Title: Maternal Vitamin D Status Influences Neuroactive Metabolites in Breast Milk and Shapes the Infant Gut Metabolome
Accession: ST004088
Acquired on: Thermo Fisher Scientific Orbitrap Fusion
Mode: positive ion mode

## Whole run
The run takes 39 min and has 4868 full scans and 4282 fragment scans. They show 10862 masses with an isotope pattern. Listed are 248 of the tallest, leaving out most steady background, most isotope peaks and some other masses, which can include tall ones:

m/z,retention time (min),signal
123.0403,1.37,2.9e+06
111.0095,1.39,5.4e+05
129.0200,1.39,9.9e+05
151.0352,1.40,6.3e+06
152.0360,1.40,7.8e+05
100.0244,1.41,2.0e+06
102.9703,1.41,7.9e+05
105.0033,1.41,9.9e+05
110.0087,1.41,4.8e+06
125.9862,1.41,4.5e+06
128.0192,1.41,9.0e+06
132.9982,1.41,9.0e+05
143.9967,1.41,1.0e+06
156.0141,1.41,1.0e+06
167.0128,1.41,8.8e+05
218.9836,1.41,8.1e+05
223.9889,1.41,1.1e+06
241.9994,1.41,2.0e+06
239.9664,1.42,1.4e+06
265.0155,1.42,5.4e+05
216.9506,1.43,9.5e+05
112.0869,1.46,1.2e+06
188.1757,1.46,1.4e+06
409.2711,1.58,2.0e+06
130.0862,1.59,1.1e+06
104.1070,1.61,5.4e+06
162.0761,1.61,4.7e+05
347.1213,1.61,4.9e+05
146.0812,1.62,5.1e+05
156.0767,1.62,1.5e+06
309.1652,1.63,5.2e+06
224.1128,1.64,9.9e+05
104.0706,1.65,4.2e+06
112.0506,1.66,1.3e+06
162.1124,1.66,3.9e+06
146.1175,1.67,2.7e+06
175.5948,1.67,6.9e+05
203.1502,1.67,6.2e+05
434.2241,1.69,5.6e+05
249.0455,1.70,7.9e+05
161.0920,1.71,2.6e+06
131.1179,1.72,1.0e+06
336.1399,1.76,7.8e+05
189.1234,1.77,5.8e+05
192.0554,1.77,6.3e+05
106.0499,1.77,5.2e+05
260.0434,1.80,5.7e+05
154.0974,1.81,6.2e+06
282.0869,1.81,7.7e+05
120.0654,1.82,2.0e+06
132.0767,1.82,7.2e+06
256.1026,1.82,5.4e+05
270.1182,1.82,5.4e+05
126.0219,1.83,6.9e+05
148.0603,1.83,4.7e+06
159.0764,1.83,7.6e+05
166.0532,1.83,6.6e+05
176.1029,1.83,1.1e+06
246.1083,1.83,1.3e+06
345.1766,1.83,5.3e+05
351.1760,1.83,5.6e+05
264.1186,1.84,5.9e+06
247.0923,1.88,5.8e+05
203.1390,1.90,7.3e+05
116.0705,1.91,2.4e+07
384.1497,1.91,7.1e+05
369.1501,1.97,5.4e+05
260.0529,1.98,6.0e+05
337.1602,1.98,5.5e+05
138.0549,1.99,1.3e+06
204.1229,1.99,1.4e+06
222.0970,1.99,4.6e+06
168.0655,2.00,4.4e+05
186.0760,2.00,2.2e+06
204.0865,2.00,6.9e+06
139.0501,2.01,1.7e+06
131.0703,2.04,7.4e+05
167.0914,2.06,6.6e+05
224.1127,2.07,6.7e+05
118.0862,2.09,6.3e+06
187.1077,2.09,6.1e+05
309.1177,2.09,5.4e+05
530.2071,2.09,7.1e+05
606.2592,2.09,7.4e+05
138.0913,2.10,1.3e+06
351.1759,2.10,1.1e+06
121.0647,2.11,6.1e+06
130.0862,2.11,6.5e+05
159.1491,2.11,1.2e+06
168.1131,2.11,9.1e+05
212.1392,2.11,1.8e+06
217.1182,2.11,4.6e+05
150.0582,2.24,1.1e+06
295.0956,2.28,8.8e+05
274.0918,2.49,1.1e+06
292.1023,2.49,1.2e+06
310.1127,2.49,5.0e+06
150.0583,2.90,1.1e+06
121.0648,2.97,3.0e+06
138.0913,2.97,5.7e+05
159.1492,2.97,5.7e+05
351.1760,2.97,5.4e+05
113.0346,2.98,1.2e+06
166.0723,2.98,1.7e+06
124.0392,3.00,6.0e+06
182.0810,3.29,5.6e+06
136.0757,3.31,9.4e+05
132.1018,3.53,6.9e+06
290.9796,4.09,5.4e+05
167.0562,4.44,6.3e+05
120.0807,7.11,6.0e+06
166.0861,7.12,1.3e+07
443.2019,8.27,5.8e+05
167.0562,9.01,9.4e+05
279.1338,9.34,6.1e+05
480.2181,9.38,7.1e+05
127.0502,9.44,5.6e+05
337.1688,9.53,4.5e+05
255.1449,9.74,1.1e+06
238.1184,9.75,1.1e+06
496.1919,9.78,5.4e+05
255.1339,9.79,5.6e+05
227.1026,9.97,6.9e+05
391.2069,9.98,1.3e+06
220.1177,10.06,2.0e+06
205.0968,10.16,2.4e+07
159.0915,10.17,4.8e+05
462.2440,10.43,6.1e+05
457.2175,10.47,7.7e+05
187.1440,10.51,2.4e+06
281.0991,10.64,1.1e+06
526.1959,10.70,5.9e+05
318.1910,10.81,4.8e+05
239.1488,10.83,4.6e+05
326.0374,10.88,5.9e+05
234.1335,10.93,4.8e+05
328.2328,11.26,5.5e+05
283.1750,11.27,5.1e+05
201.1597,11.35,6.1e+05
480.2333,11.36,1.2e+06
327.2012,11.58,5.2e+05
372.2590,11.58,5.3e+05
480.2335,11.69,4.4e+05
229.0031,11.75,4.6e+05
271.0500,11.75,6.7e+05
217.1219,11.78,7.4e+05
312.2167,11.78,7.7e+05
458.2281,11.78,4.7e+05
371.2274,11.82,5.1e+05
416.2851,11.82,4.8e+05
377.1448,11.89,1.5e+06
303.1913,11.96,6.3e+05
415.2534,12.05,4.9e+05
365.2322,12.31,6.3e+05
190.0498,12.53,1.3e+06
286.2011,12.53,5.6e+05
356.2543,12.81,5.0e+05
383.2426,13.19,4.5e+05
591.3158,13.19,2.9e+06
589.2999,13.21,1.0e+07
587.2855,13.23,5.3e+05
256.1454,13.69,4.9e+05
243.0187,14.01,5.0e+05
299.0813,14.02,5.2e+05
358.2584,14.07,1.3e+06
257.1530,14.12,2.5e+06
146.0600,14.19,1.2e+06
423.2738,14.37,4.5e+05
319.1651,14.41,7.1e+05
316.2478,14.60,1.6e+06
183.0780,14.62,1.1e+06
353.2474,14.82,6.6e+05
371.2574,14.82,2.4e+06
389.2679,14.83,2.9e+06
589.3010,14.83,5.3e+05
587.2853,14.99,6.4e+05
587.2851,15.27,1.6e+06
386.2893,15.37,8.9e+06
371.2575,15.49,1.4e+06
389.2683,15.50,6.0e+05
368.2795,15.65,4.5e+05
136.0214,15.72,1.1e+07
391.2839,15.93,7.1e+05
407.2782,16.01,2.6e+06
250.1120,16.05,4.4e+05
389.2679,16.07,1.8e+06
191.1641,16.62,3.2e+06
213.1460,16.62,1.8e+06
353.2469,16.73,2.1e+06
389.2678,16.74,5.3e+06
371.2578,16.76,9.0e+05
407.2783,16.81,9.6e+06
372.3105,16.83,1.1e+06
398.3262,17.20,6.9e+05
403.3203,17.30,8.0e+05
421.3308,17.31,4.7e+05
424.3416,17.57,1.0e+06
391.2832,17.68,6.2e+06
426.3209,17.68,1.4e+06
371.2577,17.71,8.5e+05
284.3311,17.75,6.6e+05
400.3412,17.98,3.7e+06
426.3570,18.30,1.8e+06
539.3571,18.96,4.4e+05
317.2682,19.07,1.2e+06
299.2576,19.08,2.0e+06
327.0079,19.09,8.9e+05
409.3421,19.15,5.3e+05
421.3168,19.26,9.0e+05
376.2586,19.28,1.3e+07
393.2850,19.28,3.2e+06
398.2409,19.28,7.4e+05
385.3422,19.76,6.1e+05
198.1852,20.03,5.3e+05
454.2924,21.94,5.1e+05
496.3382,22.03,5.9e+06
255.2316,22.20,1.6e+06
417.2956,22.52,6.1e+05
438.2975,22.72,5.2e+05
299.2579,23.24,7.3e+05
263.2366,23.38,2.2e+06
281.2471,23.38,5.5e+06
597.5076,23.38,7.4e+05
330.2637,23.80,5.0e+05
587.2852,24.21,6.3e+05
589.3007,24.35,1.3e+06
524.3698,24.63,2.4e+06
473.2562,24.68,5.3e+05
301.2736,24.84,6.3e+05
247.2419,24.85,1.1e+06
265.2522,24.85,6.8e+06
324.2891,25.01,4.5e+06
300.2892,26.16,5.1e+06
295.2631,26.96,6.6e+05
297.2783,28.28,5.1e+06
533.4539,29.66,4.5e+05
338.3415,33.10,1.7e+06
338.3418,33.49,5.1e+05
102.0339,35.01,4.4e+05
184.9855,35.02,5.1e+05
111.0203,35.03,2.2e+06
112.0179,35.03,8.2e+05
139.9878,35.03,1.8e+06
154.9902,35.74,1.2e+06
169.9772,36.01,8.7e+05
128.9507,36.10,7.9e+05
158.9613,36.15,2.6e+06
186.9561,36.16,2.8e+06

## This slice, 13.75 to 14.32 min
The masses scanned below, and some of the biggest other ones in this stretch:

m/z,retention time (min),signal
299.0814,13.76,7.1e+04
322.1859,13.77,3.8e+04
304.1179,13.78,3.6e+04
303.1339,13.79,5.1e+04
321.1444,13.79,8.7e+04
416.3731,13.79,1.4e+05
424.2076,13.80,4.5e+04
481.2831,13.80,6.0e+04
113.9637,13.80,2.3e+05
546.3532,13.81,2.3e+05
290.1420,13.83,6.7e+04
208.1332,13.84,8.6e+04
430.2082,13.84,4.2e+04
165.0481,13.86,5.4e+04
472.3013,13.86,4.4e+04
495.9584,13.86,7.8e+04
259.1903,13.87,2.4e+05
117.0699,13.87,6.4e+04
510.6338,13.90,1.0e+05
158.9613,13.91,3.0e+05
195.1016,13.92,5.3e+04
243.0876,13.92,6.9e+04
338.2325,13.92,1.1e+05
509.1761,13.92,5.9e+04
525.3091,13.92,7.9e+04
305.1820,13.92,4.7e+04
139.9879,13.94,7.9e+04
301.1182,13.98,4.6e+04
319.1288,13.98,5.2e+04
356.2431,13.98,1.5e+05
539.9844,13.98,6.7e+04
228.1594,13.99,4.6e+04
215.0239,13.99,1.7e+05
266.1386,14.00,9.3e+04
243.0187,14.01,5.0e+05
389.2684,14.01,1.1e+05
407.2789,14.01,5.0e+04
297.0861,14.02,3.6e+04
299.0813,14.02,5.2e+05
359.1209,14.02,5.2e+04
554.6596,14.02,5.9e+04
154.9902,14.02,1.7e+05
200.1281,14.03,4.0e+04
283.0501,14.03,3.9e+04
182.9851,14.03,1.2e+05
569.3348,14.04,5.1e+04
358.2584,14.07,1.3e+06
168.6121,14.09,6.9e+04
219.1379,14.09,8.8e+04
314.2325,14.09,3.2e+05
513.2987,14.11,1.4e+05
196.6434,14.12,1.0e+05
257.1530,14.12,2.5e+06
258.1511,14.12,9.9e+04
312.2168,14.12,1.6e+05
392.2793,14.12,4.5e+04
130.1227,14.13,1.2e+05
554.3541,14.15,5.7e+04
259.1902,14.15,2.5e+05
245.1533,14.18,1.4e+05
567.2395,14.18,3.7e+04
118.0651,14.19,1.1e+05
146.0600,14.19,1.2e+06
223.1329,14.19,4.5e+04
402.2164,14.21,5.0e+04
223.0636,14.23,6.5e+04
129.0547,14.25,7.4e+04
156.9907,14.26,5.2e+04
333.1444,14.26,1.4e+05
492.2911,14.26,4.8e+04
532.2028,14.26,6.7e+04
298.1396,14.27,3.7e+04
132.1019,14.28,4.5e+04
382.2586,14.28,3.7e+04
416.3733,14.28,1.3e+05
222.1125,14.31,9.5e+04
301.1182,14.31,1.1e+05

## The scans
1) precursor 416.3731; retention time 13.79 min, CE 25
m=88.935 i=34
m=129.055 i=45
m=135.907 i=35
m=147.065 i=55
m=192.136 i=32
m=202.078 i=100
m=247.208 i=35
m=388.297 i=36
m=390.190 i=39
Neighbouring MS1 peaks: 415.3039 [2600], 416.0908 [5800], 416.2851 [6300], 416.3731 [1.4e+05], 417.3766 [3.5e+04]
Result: Tentative composition C24H50NO4+.

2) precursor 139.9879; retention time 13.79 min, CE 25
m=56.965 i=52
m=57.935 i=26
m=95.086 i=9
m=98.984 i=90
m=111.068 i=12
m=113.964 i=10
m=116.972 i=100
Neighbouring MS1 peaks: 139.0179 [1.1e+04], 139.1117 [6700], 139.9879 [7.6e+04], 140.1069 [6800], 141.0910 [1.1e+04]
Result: Reads as inorganic or metal-containing ion.

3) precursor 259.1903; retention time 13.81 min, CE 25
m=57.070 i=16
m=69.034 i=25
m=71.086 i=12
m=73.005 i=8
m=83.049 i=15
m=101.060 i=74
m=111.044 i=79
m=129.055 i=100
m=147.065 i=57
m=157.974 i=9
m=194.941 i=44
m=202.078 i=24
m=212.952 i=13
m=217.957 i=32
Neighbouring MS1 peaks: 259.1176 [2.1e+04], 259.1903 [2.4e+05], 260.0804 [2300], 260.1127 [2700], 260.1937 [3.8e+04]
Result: [M+H]+ of C14H26O4; probably Mono(2-ethylhexyl) adipate, CCCCC(CC)COC(=O)CCCCC(=O)O or a near isomer.
Peak formulas, by exact mass: 57.070: C4H9+ | 69.034: C4H5O+ | 71.086: C5H11+ | 83.049: C5H7O+ | 101.060: C5H9O2+ | 111.044: C6H7O2+ | 129.055: C6H9O3+ | 147.065: C6H11O4+
Ranked candidates for C14H26O4 [M+H]+: Mono(2-ethylhexyl) adipate, CCCCC(CC)COC(=O)CCCCC(=O)O, p=0.19 | Diisobutyl adipate, CC(C)COC(=O)CCCCC(=O)OCC(C)C, p=0.04 | something else, p=0.77

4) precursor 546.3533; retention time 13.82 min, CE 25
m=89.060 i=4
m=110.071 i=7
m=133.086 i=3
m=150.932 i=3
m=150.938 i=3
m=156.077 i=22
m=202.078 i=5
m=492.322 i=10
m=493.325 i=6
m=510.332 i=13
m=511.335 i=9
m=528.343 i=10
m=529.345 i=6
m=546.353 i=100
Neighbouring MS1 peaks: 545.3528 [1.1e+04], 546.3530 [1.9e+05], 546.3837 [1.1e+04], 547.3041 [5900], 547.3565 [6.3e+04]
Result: [M+H]+ of C30H47N3O6; best candidate, uncertain: His-CA, CC(CCC(=O)NC(Cc1cnc[nH]1)C(=O)O)C1CCC2C3C(O)CC4CC(O)CCC4(C)C3CC(O)C12C.
Peak formulas, by exact mass: 110.071: C5H8N3+ | 156.077: C6H10N3O2+ | 492.322: C30H42N3O3+ loss of 3 H2O | 493.325: C27H45N2O6+ loss of C3H3N | 510.332: C30H44N3O4+ loss of 2 H2O | 528.343: C30H46N3O5+ loss of H2O | 546.353: C30H48N3O6+ precursor
Ranked candidates for C30H47N3O6 [M+H]+: His-CA, CC(CCC(=O)NC(Cc1cnc[nH]1)C(=O)O)C1CCC2C3C(O)CC4CC(O)CCC4(C)C3CC(O)C12C, p=0.51 | something else, p=0.49

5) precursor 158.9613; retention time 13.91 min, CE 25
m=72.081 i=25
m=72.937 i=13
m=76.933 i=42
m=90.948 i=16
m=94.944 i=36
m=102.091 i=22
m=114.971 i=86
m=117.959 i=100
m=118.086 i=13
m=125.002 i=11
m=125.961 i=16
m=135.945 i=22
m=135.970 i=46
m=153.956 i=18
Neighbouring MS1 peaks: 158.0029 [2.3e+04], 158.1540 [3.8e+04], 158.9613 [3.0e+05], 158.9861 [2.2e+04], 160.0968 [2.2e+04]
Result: Reads as salt cluster ion.

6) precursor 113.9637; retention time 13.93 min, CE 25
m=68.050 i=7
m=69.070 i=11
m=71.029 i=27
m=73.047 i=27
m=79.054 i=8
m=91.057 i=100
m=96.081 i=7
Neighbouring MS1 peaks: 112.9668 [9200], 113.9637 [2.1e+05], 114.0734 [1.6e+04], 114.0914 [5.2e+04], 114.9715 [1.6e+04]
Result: No formula scored well. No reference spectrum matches.

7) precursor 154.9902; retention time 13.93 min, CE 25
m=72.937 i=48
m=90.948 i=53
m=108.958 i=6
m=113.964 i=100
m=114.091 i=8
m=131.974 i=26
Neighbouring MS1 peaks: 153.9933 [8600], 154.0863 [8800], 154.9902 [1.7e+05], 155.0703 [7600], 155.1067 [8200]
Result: Reads as inorganic or metal-containing ion.

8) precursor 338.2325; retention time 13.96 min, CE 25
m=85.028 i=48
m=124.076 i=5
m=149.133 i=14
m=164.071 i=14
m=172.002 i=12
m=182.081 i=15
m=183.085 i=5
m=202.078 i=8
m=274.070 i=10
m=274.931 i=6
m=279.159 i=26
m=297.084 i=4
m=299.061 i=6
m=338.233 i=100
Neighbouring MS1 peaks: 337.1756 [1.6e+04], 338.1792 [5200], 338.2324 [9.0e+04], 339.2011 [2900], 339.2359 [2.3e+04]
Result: Tentative composition C19H32NO4+.
Peak formulas, by exact mass: 85.028: C4H5O2+ | 124.076: C7H10NO+ | 149.133: C11H17+ | 164.071: C9H10NO2+ | 182.081: C9H12NO3+ | 279.159: C16H23O4+ loss of C3H9N | 338.233: C19H32NO4+ precursor

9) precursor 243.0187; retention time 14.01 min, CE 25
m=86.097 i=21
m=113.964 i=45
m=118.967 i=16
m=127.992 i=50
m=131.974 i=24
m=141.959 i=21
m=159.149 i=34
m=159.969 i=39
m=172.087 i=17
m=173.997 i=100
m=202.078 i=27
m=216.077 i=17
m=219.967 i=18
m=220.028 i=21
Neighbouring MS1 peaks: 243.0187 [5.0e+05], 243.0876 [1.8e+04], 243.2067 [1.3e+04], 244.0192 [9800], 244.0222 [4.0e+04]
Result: No formula scored well. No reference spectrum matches.

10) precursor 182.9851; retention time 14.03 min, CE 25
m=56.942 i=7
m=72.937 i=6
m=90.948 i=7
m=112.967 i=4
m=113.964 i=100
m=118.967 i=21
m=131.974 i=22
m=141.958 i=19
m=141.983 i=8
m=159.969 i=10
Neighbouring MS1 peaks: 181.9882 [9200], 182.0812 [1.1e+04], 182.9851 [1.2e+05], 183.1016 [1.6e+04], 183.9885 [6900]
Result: Reads as inorganic or metal-containing ion.

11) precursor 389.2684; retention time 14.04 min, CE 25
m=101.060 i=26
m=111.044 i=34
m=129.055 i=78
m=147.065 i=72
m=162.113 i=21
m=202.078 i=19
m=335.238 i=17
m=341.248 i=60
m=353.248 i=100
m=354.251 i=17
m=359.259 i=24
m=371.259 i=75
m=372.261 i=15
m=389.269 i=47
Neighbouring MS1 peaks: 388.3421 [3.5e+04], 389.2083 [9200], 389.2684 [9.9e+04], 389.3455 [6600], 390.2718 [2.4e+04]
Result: Ion formula C24H37O4+; adduct and structure open.
Peak formulas, by exact mass: 101.060: C5H9O2+ | 111.044: C6H7O2+ | 129.055: C6H9O3+ | 147.065: C6H11O4+ | 335.238: C24H31O+ loss of 3 H2O | 341.248: C23H33O2+ loss of CH4O2 | 353.248: C24H33O2+ loss of 2 H2O | 359.259: C23H35O3+ loss of CH2O | 371.259: C24H35O3+ loss of H2O | 389.269: C24H37O4+ precursor

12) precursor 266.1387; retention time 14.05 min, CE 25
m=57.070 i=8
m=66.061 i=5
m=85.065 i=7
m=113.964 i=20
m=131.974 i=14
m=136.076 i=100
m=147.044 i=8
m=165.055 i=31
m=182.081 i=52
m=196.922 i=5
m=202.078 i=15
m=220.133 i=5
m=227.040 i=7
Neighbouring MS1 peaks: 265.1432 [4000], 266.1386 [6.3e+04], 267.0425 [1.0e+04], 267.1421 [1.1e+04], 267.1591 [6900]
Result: Ion formula C14H20NO4+; adduct and structure open. Class: Carboxylic acids and derivatives.
Peak formulas, by exact mass: 57.070: C4H9+ | 85.065: C5H9O+ | 136.076: C8H10NO+ | 147.044: C9H7O2+ | 165.055: C9H9O3+ | 182.081: C9H12NO3+ loss of C5H8O | 220.133: C13H18NO2+ loss of CH2O2

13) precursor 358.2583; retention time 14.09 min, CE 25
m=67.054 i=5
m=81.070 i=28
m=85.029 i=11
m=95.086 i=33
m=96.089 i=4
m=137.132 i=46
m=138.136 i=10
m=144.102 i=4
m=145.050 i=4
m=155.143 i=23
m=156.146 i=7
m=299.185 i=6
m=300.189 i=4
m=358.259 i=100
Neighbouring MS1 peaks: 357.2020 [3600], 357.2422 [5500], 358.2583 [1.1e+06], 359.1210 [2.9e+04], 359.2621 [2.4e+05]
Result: Ion formula C19H36NO5+; adduct and structure open.
Peak formulas, by exact mass: 67.054: C5H7+ | 81.070: C6H9+ | 85.029: C4H5O2+ | 95.086: C7H11+ | 137.132: C10H17+ | 144.102: C7H14NO2+ | 145.050: C6H9O4+ | 155.143: C10H19O+ | 299.185: C16H27O5+ loss of C3H9N | 358.259: C19H36NO5+ precursor

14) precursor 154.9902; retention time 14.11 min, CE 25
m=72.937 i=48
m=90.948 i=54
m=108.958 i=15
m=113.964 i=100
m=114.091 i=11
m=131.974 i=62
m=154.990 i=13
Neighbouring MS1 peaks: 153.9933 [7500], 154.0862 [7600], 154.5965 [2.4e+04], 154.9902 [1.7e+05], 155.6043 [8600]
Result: Reads as inorganic or metal-containing ion.

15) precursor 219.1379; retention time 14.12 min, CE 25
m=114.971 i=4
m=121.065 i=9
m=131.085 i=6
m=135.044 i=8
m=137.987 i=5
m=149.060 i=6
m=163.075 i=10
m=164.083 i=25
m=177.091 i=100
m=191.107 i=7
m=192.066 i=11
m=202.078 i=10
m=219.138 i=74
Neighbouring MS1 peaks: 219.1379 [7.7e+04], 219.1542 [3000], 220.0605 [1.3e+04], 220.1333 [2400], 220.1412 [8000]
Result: Ion formula C14H19O2+; adduct and structure open.
Peak formulas, by exact mass: 121.065: C8H9O+ loss of C6H10O | 131.085: C10H11+ loss of C4H8O2 | 135.044: C8H7O2+ loss of C6H12 | 149.060: C9H9O2+ loss of C5H10 | 163.075: C10H11O2+ loss of C4H8 | 164.083: C10H12O2+• | 177.091: C11H13O2+ loss of C3H6 | 191.107: C12H15O2+ loss of C2H4 | 219.138: C14H19O2+ precursor
Ranked candidates for C14H18O2 [M+H]+: 2,2,7,7-tetramethyl-3,6-dihydrofuro[3,2-g][1]benzofuran, CC1(C)Cc2ccc3c(c2O1)OC(C)(C)C3, p=0.12 | 3,8-dimethyl-2,3,4,7,8,9-hexahydropyrano[2,3-g]chromene, CC1COc2cc3c(cc2C1)OCC(C)C3, p=0.05 | 2,2-dimethyl-7-(2-methylprop-2-enoxy)-3H-1-benzofuran, C=C(C)COc1cccc2c1OC(C)(C)C2, p=0.04 | something else, p=0.79

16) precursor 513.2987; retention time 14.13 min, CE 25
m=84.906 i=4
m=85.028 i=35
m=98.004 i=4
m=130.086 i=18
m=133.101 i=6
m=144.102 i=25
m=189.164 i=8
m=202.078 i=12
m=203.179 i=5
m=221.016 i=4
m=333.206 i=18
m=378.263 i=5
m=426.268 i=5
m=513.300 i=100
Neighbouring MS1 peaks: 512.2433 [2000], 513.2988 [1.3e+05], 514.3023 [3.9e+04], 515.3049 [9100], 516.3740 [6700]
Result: Tentative formulas, best first: C26H45N2O6S+ 0.66. Assuming C26H45N2O6S+: assigned product ions: 426.268 C23H40NO4S+, 378.263 C22H36NO4+, 333.206 C20H29O4+, 203.179 C15H23+, 189.164 C14H21+, 144.102 C7H14NO2+, 133.101 C10H13+, 130.086 C6H12NO2+, 85.028 C4H5O2+. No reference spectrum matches.

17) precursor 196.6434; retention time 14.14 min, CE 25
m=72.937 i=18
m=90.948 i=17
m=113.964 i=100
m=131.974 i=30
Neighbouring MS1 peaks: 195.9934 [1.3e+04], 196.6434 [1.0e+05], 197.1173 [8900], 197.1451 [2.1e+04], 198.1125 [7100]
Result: Reads as inorganic or metal-containing ion.

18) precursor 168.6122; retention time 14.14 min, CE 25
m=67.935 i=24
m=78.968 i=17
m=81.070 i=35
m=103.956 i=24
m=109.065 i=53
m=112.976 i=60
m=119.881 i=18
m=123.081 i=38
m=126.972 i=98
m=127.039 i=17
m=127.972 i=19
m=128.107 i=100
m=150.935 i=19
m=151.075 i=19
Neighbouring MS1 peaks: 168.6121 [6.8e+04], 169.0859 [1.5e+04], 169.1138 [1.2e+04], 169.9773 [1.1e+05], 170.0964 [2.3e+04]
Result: No formula scored well. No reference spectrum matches.

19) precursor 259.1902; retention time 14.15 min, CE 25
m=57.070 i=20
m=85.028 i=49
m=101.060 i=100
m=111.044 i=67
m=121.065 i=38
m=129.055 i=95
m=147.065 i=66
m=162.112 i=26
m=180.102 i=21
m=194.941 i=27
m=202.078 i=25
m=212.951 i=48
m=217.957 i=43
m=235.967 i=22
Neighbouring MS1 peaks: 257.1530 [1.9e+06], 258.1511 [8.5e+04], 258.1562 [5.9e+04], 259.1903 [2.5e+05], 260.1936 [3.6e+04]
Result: Likely formula C14H26O4 ([M+H]+, ion C14H27O4+).
Peak formulas, by exact mass: 57.070: C4H9+ | 85.028: C4H5O2+ | 101.060: C5H9O2+ | 111.044: C6H7O2+ | 121.065: C8H9O+ | 129.055: C6H9O3+ | 147.065: C6H11O4+
Ranked candidates for C14H26O4 [M+H]+: Mono(2-ethylhexyl) adipate, CCCCC(CC)COC(=O)CCCCC(=O)O, p=0.11 | Diisobutyl adipate, CC(C)COC(=O)CCCCC(=O)OCC(C)C, p=0.06 | dibutyladipate, CCCCOC(=O)CCCCC(=O)OCCCC, p=0.04 | something else, p=0.79

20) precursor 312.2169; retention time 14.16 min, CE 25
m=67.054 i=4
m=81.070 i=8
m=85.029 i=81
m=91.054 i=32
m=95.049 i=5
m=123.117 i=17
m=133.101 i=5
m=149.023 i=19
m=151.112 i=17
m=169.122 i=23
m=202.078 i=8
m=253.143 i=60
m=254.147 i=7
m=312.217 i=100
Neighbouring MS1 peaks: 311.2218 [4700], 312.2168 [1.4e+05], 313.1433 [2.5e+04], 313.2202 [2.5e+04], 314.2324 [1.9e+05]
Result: acylcarnitine; CAR 10:2; C17H29NO4; [M+H]+. The chain is known only by its carbons and double bonds.
Peak formulas, by exact mass: 67.054: C5H7+ | 81.070: C6H9+ | 85.029: C4H5O2+ | 91.054: C7H7+ | 95.049: C6H7O+ | 123.117: C9H15+ | 133.101: C10H13+ | 149.023: C8H5O3+ | 151.112: C10H15O+ | 169.122: C10H17O2+ | 253.143: C14H21O4+ loss of C3H9N | 312.217: C17H30NO4+ precursor

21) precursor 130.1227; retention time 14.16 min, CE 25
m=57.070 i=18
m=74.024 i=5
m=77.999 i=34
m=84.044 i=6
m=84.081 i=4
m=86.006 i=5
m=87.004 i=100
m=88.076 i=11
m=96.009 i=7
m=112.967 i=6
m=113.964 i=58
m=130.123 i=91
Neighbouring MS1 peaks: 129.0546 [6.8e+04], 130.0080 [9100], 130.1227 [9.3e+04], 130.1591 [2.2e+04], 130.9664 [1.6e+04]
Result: Likely formula C7H15NO ([M+H]+, ion C7H16NO+). Some main peaks are unassigned, so the spectrum may be mixed.

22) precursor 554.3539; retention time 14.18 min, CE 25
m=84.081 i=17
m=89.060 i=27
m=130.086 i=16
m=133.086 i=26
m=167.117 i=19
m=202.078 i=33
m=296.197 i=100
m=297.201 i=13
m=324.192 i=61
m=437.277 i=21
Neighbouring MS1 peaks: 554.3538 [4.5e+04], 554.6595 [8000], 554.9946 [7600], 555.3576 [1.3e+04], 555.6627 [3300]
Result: Tentative composition C27H48N5O7+.
Peak formulas, by exact mass: 84.081: C5H10N+ | 130.086: C6H12NO2+ | 167.117: C9H15N2O+ | 296.197: C15H26N3O3+ | 324.192: C16H26N3O4+ | 437.277: C22H37N4O5+

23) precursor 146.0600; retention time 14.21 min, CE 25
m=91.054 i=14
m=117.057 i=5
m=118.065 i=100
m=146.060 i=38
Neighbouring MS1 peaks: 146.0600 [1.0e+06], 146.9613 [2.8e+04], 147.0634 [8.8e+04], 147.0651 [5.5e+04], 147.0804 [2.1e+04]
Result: Ion formula C9H8NO+; adduct and structure open.
Peak formulas, by exact mass: 91.054: C7H7+ loss of C2HNO | 118.065: C8H8N+ loss of CO | 146.060: C9H8NO+ precursor

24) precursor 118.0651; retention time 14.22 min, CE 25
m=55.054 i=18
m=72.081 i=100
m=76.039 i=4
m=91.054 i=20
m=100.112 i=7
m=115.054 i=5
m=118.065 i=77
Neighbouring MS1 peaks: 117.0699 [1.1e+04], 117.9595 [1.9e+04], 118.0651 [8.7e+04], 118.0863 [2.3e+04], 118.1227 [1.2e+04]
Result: Elutes with scan 23, whose fragments include this mass, so it may be a piece formed before the scan. Without that clue: Ion formula C8H8N+; adduct and structure open.

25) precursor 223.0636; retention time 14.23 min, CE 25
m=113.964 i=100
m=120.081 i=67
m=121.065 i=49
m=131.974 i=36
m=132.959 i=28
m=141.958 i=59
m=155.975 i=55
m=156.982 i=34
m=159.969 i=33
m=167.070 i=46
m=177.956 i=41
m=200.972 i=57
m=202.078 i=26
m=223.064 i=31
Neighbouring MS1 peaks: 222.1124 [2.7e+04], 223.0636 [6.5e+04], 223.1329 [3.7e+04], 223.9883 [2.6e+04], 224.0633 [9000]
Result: Reads as inorganic or metal-containing ion. This scan alone may not settle the call.

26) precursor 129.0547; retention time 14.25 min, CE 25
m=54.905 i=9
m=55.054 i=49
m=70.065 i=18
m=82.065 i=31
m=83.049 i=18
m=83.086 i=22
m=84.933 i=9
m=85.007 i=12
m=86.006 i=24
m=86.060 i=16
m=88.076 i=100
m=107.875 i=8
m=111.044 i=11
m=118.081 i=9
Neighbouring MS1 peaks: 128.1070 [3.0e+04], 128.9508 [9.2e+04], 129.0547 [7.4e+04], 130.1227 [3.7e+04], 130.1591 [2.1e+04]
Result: Precursor loses C2H2O3 to 55.054. By mass alone: 111.044 C6H7O2+, 83.049 C5H7O+, 55.054 C4H7+. No formula scored well. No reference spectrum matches. The spectrum may be mixed.

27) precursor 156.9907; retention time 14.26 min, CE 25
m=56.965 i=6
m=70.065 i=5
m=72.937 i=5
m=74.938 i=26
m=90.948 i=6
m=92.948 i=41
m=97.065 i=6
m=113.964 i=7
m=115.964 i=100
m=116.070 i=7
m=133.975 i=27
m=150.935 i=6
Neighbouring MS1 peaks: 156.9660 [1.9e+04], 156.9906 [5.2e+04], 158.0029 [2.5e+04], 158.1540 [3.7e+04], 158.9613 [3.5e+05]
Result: Reads as inorganic or metal-containing ion.

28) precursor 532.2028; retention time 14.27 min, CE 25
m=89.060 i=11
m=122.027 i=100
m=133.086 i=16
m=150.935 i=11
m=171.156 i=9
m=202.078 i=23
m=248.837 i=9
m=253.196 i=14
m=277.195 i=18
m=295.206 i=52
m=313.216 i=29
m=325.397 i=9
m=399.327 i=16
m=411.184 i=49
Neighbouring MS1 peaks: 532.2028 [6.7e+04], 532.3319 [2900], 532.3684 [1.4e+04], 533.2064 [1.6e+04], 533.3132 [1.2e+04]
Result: Tentative composition C24H38NO8S2+.
Peak formulas, by exact mass: 89.060: C4H9O2+ | 122.027: C3H8NO2S+ | 133.086: C6H13O3+ | 253.196: C19H25+ | 277.195: C21H25+ | 295.206: C21H27O+ | 313.216: C21H29O2+ | 411.184: C21H31O6S+

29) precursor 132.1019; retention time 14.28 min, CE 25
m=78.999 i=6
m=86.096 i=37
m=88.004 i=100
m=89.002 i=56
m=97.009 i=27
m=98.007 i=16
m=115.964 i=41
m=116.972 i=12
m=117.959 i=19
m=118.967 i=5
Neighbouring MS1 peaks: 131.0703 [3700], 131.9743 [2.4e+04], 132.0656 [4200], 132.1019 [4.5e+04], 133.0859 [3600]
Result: Likely formula C6H13NO2 ([M+H]+, ion C6H14NO2+). Some main peaks are unassigned, so the spectrum may be mixed.

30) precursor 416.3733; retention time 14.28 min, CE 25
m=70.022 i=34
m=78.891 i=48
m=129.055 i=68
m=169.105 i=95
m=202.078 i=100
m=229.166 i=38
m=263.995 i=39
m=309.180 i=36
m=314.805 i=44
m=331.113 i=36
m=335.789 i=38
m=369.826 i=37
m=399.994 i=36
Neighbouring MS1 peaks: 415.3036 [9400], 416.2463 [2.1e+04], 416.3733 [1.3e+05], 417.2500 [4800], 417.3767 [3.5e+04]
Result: Tentative composition C24H50NO4+.

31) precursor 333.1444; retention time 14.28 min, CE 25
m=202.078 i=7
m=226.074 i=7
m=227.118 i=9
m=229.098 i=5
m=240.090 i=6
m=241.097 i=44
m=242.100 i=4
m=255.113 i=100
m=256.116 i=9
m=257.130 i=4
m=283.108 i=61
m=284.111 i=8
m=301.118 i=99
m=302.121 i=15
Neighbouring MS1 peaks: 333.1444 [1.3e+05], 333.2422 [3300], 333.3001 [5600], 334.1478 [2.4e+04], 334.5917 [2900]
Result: Likely formula C17H20N2O5 ([M+H]+, ion C17H21N2O5+).
Peak formulas, by exact mass: 227.118: C14H15N2O+ | 229.098: C13H13N2O2+ | 241.097: C14H13N2O2+ loss of C3H8O3 | 255.113: C15H15N2O2+ loss of C2H6O3 | 283.108: C16H15N2O3+ | 301.118: C16H17N2O4+ loss of CH4O

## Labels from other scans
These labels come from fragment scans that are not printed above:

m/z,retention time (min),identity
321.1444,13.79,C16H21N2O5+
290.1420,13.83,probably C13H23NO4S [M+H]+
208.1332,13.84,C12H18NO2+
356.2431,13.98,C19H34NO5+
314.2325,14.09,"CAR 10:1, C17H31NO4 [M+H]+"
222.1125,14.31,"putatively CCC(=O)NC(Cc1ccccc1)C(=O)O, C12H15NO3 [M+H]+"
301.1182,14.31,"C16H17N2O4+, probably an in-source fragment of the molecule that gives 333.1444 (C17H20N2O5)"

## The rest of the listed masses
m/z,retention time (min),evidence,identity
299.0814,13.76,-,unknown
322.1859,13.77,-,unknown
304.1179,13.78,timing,probably [M+H-NH3]+ of the molecule that gives 321.1444 (C16H20N2O5)
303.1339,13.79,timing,probably [M+H-H2O]+ of the molecule that gives 321.1444 (C16H20N2O5)
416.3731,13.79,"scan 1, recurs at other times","tentatively C24H50NO4+ (perhaps background, or a peak's tail)"
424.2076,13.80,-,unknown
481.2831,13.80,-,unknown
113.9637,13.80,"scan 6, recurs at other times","unknown (perhaps background, or a peak's tail)"
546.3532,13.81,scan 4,"tentatively His-CA, C30H47N3O6 [M+H]+"
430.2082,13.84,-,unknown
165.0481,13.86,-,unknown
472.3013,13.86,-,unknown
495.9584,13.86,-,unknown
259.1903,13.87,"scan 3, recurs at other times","likely Mono(2-ethylhexyl) adipate or an isomer, C14H26O4 [M+H]+, usually a lab contaminant (perhaps background, or a peak's tail)"
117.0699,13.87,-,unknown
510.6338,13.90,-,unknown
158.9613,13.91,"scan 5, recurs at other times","probably a salt cluster ion (perhaps background, or a peak's tail)"
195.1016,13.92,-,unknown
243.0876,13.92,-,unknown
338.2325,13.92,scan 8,tentatively C19H32NO4+
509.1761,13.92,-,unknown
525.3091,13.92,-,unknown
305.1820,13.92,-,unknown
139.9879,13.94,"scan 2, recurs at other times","probably an inorganic or metal-containing ion (perhaps background, or a peak's tail)"
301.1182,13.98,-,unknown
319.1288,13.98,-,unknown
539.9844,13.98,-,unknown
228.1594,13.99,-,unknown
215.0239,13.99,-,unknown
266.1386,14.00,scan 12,C14H20NO4+
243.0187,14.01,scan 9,unknown
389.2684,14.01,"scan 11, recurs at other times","C24H37O4+ (perhaps background, or a peak's tail)"
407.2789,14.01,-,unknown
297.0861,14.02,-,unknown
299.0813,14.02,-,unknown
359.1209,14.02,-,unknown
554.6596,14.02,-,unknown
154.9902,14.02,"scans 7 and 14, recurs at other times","probably an inorganic or metal-containing ion (perhaps background, or a peak's tail)"
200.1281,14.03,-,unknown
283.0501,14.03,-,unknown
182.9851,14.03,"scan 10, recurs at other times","probably an inorganic or metal-containing ion (perhaps background, or a peak's tail)"
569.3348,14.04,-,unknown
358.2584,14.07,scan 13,C19H36NO5+
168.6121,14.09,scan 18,unknown
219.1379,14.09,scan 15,C14H19O2+
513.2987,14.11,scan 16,unknown
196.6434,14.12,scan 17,probably an inorganic or metal-containing ion
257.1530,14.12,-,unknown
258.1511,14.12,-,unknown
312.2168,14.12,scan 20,"CAR 10:2, C17H29NO4 [M+H]+"
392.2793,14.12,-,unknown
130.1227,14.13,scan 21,probably C7H15NO [M+H]+ (the spectrum may be mixed)
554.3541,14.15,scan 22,tentatively C27H48N5O7+
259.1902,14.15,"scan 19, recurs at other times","probably C14H26O4 [M+H]+ (perhaps background, or a peak's tail)"
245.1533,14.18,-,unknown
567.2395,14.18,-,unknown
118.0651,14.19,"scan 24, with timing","C8H8N+, probably an in-source fragment of the molecule that gives 146.0600 (C9H8NO+)"
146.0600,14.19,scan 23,C9H8NO+
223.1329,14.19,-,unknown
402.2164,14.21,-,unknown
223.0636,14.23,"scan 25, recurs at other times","probably an inorganic or metal-containing ion (perhaps background, or a peak's tail)"
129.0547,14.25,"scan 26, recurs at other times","unknown (perhaps background, or a peak's tail)"
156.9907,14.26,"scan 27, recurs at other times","probably an inorganic or metal-containing ion (perhaps background, or a peak's tail)"
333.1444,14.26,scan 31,probably C17H20N2O5 [M+H]+
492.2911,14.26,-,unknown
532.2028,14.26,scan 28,tentatively C24H38NO8S2+
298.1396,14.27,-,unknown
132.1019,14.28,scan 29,probably C6H13NO2 [M+H]+ (the spectrum may be mixed)
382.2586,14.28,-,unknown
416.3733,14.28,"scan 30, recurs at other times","tentatively C24H50NO4+ (perhaps background, or a peak's tail)"

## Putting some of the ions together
- At 13.79 min, 3 masses probably come from one molecule, C16H20N2O5: 321.1444 [M+H]+, 303.1339 [M+H-H2O]+ and 304.1179 [M+H-NH3]+.
- At 14.26 min, 2 masses probably come from one molecule, C17H20N2O5: 333.1444 [M+H]+ and 301.1182 fragment.